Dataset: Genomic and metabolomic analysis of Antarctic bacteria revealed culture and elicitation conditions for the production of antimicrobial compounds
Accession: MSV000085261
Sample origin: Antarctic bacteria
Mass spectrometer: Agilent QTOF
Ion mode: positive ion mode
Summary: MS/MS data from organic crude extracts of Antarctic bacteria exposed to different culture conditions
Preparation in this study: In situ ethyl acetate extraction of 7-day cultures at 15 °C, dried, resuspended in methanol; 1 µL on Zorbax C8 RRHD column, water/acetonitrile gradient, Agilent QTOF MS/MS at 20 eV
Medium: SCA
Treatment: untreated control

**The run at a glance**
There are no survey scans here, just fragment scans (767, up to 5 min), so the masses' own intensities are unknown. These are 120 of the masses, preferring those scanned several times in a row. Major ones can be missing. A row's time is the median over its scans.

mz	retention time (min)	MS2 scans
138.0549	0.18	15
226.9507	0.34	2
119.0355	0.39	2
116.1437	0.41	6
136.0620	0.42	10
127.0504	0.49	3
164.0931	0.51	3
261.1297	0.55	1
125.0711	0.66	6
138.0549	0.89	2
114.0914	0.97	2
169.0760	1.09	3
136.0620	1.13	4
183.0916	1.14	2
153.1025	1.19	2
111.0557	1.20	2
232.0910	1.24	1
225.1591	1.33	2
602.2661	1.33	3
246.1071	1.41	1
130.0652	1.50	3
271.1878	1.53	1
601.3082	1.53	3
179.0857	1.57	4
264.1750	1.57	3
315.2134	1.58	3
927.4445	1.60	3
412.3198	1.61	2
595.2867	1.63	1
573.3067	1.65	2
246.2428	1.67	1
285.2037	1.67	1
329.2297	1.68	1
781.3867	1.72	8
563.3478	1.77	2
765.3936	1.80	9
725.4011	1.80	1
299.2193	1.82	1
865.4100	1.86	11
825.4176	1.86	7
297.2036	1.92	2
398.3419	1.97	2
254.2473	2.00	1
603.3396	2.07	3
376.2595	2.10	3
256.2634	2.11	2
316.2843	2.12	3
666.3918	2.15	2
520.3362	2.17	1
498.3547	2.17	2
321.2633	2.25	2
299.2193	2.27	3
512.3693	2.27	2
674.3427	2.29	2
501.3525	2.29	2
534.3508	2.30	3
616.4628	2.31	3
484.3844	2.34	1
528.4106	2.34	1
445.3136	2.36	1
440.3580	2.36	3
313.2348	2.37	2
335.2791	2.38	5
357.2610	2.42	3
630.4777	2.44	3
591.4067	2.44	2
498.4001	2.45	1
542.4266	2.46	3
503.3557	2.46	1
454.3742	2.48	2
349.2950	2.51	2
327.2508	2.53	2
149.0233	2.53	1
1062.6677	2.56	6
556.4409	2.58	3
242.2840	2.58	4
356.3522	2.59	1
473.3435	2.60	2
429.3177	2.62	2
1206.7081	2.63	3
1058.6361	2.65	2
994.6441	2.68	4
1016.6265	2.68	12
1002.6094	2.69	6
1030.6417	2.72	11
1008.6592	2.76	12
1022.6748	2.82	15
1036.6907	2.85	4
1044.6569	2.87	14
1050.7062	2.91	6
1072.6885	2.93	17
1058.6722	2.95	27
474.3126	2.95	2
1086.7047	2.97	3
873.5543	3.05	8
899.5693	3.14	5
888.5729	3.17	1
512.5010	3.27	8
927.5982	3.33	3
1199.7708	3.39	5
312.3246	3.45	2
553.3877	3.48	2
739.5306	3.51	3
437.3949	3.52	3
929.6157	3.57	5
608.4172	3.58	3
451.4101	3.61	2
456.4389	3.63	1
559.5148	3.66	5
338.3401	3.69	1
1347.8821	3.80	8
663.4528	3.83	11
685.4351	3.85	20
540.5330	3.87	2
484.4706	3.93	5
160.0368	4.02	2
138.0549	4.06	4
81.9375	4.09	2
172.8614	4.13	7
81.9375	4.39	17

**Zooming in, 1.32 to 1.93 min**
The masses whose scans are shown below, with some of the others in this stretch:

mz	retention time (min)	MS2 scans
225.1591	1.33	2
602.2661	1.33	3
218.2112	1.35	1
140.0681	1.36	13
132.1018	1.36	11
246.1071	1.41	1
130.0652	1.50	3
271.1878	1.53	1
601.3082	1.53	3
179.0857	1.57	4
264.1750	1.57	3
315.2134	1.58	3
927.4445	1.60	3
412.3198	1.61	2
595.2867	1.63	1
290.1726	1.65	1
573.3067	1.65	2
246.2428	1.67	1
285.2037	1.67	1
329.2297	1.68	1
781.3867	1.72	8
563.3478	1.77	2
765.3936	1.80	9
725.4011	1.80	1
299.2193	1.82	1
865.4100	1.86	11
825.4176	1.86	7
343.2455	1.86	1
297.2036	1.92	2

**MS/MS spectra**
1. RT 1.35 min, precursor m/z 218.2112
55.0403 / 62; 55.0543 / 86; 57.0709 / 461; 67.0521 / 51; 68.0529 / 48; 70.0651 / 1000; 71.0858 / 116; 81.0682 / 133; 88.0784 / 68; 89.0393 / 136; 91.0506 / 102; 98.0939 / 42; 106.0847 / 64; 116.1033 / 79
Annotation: C12H28NO2+; most likely C12H27NO2 as [M+H]+. No structure assigned.
Possible structures (probability): 2-[2-hydroxyethyl(octyl)amino]ethanol, CCCCCCCCN(CCO)CCO as [M+H]+ 34%; Dodecanoic acid, CCCCCCCCCCCC(=O)O as [M+NH4]+ 14%; something else 52%
Peak assignments: 106.0847 = C4H12NO2+; 81.0682 = C6H9+; 71.0858 = C5H11+; 70.0651 = C4H8N+; 57.0709 = C4H9+; 55.0543 = C4H7+

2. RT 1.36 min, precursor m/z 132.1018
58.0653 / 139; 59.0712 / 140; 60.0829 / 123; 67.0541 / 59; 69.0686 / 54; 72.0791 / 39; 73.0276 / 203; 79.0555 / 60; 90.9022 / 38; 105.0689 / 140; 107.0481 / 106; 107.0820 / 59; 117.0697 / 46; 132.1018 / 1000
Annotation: The ion is C6H14NO2+.
Possible structures (probability): (2-hydroxy-3-oxopropyl)-trimethylazanium, C[N+](C)(C)CC(O)C=O as [M]+ 18%; Beta-alanine betaine, C[N+](C)(C)CCC(=O)[O-] as [M+H]+ 14%; something else 68%
Peak assignments: 132.1018 = precursor; 79.0555 = C6H7+; 73.0276 = C3H5O2+; 72.0791 = C4H10N+; 69.0686 = C5H9+; 67.0541 = C5H7+; 58.0653 = C3H8N+

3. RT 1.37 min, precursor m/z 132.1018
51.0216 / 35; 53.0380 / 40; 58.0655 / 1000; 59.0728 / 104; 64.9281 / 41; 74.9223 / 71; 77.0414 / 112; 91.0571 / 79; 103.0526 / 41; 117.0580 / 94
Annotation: C6H14NO2+; most likely C6H13NO2 as [M+H]+. No structure assigned.
Possible structures (probability): Alanine betaine, CC(C(=O)[O-])[N+](C)(C)C as [M+H]+ 29%; (2-methoxy-2-oxoethyl)-trimethylazanium, COC(=O)C[N+](C)(C)C as [M]+ 7%; Beta-alanine betaine, C[N+](C)(C)CCC(=O)[O-] as [M+H]+ 4%; (3-hydroxy-2-oxopropyl)-trimethylazanium, C[N+](C)(C)CC(=O)CO as [M]+ 4%; something else 56%
Peak assignments: 58.0655 = C3H8N+

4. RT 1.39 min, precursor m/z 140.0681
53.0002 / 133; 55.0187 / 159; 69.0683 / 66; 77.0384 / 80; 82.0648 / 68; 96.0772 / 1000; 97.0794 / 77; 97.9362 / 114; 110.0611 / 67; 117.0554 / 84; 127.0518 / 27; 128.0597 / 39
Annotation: Ion formula probably C5H11NNaO2+.
Possible structures for C5H11NO2 [M+Na]+ (probability): VALINE, CC(C)C(N)C(=O)O 8%; Diethylcarbamic acid, CCN(CC)C(=O)O 3%; something else 89%
Peak assignments: 96.0772 = C4H11NNa+; 82.0648 = C5H8N+; 69.0683 = C5H9+; 55.0187 = C3H3O+; 53.0002 = CH2NaO+

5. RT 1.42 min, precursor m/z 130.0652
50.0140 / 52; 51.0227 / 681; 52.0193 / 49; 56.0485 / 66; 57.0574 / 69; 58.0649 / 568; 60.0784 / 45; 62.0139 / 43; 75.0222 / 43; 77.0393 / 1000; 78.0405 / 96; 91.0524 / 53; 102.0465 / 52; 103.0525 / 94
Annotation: The ion is C9H8N+.
Peak assignments: 103.0525 = C8H7+; 91.0524 = C7H7+; 77.0393 = C6H5+; 52.0193 = C3H2N+; 51.0227 = C4H3+

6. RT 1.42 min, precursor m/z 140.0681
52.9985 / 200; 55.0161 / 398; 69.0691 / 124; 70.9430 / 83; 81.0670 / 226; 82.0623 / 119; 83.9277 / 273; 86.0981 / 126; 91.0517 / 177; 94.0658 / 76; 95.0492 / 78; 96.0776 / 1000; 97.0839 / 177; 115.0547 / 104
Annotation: Ion formula probably C5H11NNaO2+. This scan alone may not settle the call.
Possible structures for C5H11NO2 [M+Na]+ (probability): VALINE, CC(C)C(N)C(=O)O 10%; something else 90%
Peak assignments: 96.0776 = C4H11NNa+; 82.0623 = C3H9NNa+; 69.0691 = C5H9+; 52.9985 = CH2NaO+

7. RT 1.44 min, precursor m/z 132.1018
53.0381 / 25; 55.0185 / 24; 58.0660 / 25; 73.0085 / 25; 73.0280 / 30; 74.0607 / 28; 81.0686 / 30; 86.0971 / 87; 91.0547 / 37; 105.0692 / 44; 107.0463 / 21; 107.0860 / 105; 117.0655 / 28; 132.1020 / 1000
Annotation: Ion formula probably C6H14NO2+.

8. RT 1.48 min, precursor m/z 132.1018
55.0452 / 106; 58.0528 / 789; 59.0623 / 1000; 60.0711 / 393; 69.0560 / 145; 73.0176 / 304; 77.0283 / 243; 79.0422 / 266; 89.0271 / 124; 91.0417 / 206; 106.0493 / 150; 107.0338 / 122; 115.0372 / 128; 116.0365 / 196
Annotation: Ion formula probably C6H14NO2+. Some main peaks are unassigned, so the spectrum may be mixed.

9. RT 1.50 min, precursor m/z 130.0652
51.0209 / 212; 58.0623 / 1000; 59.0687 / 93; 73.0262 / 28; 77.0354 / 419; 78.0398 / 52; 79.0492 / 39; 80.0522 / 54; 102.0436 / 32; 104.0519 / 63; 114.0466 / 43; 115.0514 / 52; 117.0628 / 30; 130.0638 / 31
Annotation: The ion is C9H8N+. This scan alone may not settle the call. Some main peaks are unassigned, so the spectrum may be mixed.

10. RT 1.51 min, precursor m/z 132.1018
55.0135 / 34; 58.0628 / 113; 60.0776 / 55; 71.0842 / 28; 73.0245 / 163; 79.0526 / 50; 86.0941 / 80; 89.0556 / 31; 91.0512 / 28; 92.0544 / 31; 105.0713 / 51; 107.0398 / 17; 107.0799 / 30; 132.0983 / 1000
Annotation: By mass alone: 71.0842 C5H11+.

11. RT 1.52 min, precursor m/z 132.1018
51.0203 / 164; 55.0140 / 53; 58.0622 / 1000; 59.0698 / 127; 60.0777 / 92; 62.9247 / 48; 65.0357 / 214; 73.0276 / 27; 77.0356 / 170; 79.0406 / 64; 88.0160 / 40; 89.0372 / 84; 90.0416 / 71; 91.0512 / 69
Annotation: Ion formula probably C6H14NO2+. This scan alone may not settle the call. Some main peaks are unassigned, so the spectrum may be mixed.

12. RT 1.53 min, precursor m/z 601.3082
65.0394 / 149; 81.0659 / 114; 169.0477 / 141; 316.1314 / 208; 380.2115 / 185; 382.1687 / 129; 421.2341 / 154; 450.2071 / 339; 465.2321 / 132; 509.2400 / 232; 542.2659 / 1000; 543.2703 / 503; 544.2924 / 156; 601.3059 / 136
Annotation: By mass alone: 65.0394 C5H5+.

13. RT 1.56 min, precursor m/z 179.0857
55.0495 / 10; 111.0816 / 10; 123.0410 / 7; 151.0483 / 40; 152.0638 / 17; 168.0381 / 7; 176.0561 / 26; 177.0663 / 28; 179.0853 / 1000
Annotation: The ion is C14H11+. This scan alone may not settle the call.

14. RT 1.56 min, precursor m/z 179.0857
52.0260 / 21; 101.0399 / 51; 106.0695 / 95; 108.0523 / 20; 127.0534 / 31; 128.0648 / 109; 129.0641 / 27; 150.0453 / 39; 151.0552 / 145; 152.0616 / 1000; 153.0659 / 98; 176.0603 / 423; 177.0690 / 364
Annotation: The ion is C14H11+.
Peak assignments: 151.0552 = C12H7+

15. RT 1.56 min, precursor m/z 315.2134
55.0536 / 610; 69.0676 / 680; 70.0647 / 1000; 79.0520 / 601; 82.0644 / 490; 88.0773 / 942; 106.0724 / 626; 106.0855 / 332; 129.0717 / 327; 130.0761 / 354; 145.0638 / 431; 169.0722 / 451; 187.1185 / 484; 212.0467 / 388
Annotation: By mass alone: 106.0855 C4H12NO2+, 70.0647 C4H8N+, 55.0536 C4H7+. Commonly read as 70.0647 (proline immonium), though other structures fit.

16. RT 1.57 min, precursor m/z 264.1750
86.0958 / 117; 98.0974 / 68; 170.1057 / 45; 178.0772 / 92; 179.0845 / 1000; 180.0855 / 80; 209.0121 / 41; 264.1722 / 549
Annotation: Ion formula probably C19H22N+. This scan alone may not settle the call.
Possible structures for C19H21N [M+H]+ (probability): demethylmaprotiline, NCCCC12CCC(c3ccccc31)c1ccccc12 23%; something else 77%
Peak assignments: 264.1722 = precursor; 179.0845 = C14H11+; 98.0974 = C6H12N+; 86.0958 = C5H12N+

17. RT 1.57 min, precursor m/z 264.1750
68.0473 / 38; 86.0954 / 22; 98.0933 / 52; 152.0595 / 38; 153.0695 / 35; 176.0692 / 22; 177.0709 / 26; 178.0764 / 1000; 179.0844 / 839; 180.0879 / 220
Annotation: Ion formula probably C19H22N+. This scan alone may not settle the call.
Peak assignments: 179.0844 = C14H11+

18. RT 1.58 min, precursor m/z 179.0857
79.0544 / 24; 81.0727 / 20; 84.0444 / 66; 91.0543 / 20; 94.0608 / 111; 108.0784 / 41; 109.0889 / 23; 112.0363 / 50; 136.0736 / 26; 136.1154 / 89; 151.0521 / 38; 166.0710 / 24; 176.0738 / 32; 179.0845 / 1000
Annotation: The ion is C14H11+. This scan alone may not settle the call.

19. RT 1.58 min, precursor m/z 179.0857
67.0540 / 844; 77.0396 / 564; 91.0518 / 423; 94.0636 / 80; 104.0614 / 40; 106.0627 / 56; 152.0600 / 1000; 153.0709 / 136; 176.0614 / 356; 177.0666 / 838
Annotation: Ion formula probably C14H11+.

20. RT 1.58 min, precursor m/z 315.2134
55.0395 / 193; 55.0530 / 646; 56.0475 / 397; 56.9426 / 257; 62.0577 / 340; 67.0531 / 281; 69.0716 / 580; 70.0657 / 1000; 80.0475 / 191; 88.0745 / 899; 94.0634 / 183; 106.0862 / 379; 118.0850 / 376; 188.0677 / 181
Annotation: By mass alone: 106.0862 C4H12NO2+, 88.0745 C4H10NO+, 70.0657 C4H8N+, 55.0530 C4H7+. Commonly read as 70.0657 (proline immonium), though other structures fit.

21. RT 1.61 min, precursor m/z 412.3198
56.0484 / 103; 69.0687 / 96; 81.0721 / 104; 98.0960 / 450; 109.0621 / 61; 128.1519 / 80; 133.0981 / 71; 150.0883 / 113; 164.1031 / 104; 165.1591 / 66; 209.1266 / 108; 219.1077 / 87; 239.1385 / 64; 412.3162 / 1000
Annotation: Ion formula probably C27H42NO2+.

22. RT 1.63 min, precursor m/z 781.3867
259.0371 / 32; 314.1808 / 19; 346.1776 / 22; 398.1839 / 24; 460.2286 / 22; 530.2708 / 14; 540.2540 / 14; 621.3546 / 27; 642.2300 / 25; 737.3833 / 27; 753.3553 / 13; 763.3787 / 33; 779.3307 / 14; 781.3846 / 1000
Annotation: Mass differences fit H2O to 763.3787, C2H4 to 753.3553.

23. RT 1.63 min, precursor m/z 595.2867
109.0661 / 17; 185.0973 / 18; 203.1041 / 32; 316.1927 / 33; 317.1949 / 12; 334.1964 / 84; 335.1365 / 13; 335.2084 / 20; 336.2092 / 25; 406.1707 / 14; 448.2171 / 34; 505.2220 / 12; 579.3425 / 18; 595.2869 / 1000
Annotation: C33H40N4NaO5+; most likely C33H40N4O5 as [M+Na]+. No structure assigned. This ion alone may not settle the call.
Peak assignments: 595.2869 = precursor; 336.2092 = C21H26N3O+; 334.1964 = C17H29NNaO4+; 185.0973 = C13H13O+

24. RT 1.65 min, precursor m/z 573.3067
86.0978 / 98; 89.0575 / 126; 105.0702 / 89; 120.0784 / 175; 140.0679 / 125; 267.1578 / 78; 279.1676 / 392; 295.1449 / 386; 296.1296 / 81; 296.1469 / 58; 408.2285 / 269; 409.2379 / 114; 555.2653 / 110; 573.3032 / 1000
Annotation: Elutes with scan 23, and the two masses fit one molecule, C33H40N4O5, as [M+Na]+ there and [M+H]+ here. So this ion is probably C33H41N4O5+.
Possible structures for C33H40N4O5 [M+H]+ (probability): CC(C)CC(NC(=O)C(Cc1ccccc1)NC(=O)C(N)Cc1ccccc1)C(=O)NC(Cc1ccccc1)C(=O)O (in silico) 13%; CCC(C)C(NC(=O)C(Cc1ccccc1)NC(=O)C(N)Cc1ccccc1)C(=O)NC(Cc1ccccc1)C(=O)O (in silico) 6%; something else 81%
Peak assignments: 573.3032 = precursor; 105.0702 = C8H9+; 86.0978 = C5H12N+

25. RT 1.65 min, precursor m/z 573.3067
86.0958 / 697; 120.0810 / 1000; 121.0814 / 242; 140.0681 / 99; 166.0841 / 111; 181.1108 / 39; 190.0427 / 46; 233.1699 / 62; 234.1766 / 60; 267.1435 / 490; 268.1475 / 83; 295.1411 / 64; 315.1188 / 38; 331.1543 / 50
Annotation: Appears at about the same time as scan 23, and the two masses fit one molecule, C33H40N4O5, as [M+Na]+ there and [M+H]+ here. So this ion is probably C33H41N4O5+.
Possible structures for C33H40N4O5 [M+H]+ (probability): CC(C)CC(NC(=O)C(Cc1ccccc1)NC(=O)C(N)Cc1ccccc1)C(=O)NC(Cc1ccccc1)C(=O)O (in silico) 15%; CCC(C)C(NC(=O)C(Cc1ccccc1)NC(=O)C(N)Cc1ccccc1)C(=O)NC(Cc1ccccc1)C(=O)O (in silico) 6%; something else 79%
Peak assignments: 267.1435 = C12H19N4O3+; 120.0810 = C8H10N+; 86.0958 = C5H12N+

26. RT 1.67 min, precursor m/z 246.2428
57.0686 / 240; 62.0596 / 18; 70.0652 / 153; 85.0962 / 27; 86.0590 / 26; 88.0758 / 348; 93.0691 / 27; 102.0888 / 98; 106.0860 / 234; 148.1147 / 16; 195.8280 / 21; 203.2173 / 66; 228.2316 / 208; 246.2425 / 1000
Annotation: The ion is C14H32NO2+.
Peak assignments: 246.2425 = precursor; 228.2316 = C14H30NO+; 93.0691 = C7H9+; 57.0686 = C4H9+

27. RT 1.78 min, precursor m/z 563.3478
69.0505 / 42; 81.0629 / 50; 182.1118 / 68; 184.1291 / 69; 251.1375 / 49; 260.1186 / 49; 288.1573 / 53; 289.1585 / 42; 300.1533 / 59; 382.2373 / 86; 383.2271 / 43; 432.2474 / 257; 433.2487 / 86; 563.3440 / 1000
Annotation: Ranked ion formulas (unconfirmed): C31H51N2O5S+, score 0.15.

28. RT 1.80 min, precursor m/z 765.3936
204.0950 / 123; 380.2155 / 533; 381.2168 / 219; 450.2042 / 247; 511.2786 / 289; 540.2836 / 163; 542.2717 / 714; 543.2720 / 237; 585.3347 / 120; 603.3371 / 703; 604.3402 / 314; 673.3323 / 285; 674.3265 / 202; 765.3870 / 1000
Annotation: Mass differences fit C3H9NO2 to 674.3265, C6H10O5 to 603.3371, C6H12O6 to 585.3347.

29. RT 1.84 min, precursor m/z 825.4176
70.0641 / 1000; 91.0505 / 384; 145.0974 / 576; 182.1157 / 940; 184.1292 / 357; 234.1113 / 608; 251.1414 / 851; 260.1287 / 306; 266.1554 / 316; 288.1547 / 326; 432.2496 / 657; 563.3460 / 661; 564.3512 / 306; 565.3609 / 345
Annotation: By mass alone: 70.0641 C4H8N+. Commonly read as 70.0641 (proline immonium), though other structures fit.

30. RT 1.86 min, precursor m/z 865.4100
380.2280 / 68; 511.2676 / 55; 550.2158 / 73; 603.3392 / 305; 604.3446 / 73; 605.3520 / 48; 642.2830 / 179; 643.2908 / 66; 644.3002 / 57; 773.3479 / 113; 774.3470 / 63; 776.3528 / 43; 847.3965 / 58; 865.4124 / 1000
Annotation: Mass differences fit H2O to 847.3965, C3H9NO2 to 774.3470.

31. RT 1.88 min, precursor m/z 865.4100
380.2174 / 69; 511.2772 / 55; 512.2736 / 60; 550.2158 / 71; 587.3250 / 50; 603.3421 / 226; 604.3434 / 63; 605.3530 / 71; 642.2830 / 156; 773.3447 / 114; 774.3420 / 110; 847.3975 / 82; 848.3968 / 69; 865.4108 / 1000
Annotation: Mass differences fit H2O to 847.3975, C3H9NO2 to 774.3420.

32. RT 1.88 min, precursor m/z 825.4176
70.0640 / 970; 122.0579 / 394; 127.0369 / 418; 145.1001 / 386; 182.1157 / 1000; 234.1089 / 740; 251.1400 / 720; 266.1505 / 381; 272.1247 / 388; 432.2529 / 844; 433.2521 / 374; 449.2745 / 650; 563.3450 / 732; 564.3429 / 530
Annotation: By mass alone: 70.0640 C4H8N+. Commonly read as 70.0640 (proline immonium), though other structures fit.

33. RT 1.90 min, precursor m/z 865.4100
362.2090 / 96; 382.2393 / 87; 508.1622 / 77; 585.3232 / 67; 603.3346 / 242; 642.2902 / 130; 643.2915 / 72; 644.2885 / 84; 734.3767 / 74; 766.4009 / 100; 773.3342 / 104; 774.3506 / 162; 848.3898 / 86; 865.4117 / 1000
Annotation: Mass differences fit NH3 to 848.3898, C3H9NO2 to 774.3506.

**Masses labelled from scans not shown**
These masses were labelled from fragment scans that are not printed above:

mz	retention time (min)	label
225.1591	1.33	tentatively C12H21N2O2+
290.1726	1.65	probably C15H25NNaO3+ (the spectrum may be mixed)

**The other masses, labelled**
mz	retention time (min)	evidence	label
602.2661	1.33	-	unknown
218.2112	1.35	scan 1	probably C12H27NO2 [M+H]+
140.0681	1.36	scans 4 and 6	tentatively C5H11NNaO2+
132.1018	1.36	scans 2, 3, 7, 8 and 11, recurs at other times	probably C6H13NO2 [M+H]+ (perhaps background, or a peak's tail)
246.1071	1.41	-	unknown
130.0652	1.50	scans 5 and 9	C9H8N+
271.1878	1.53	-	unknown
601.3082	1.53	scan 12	unknown
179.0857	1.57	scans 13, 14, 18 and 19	probably C14H11+
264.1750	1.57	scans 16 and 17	tentatively C19H22N+
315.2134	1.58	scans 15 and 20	unknown
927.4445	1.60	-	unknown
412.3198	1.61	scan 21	tentatively C27H42NO2+
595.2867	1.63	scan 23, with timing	probably [M+Na]+ of the molecule that gives 573.3067 (C33H40N4O5)
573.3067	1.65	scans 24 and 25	probably C33H40N4O5 [M+H]+
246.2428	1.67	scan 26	C14H32NO2+
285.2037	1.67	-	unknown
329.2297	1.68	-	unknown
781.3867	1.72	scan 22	unknown
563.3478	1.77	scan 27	unknown
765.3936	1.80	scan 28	unknown
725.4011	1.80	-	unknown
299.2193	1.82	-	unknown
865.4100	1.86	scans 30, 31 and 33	unknown
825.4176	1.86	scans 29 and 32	unknown
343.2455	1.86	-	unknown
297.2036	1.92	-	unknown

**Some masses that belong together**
- At 1.65 min, 2 masses probably come from one molecule, C33H40N4O5: 573.3067 [M+H]+ and 595.2867 [M+Na]+.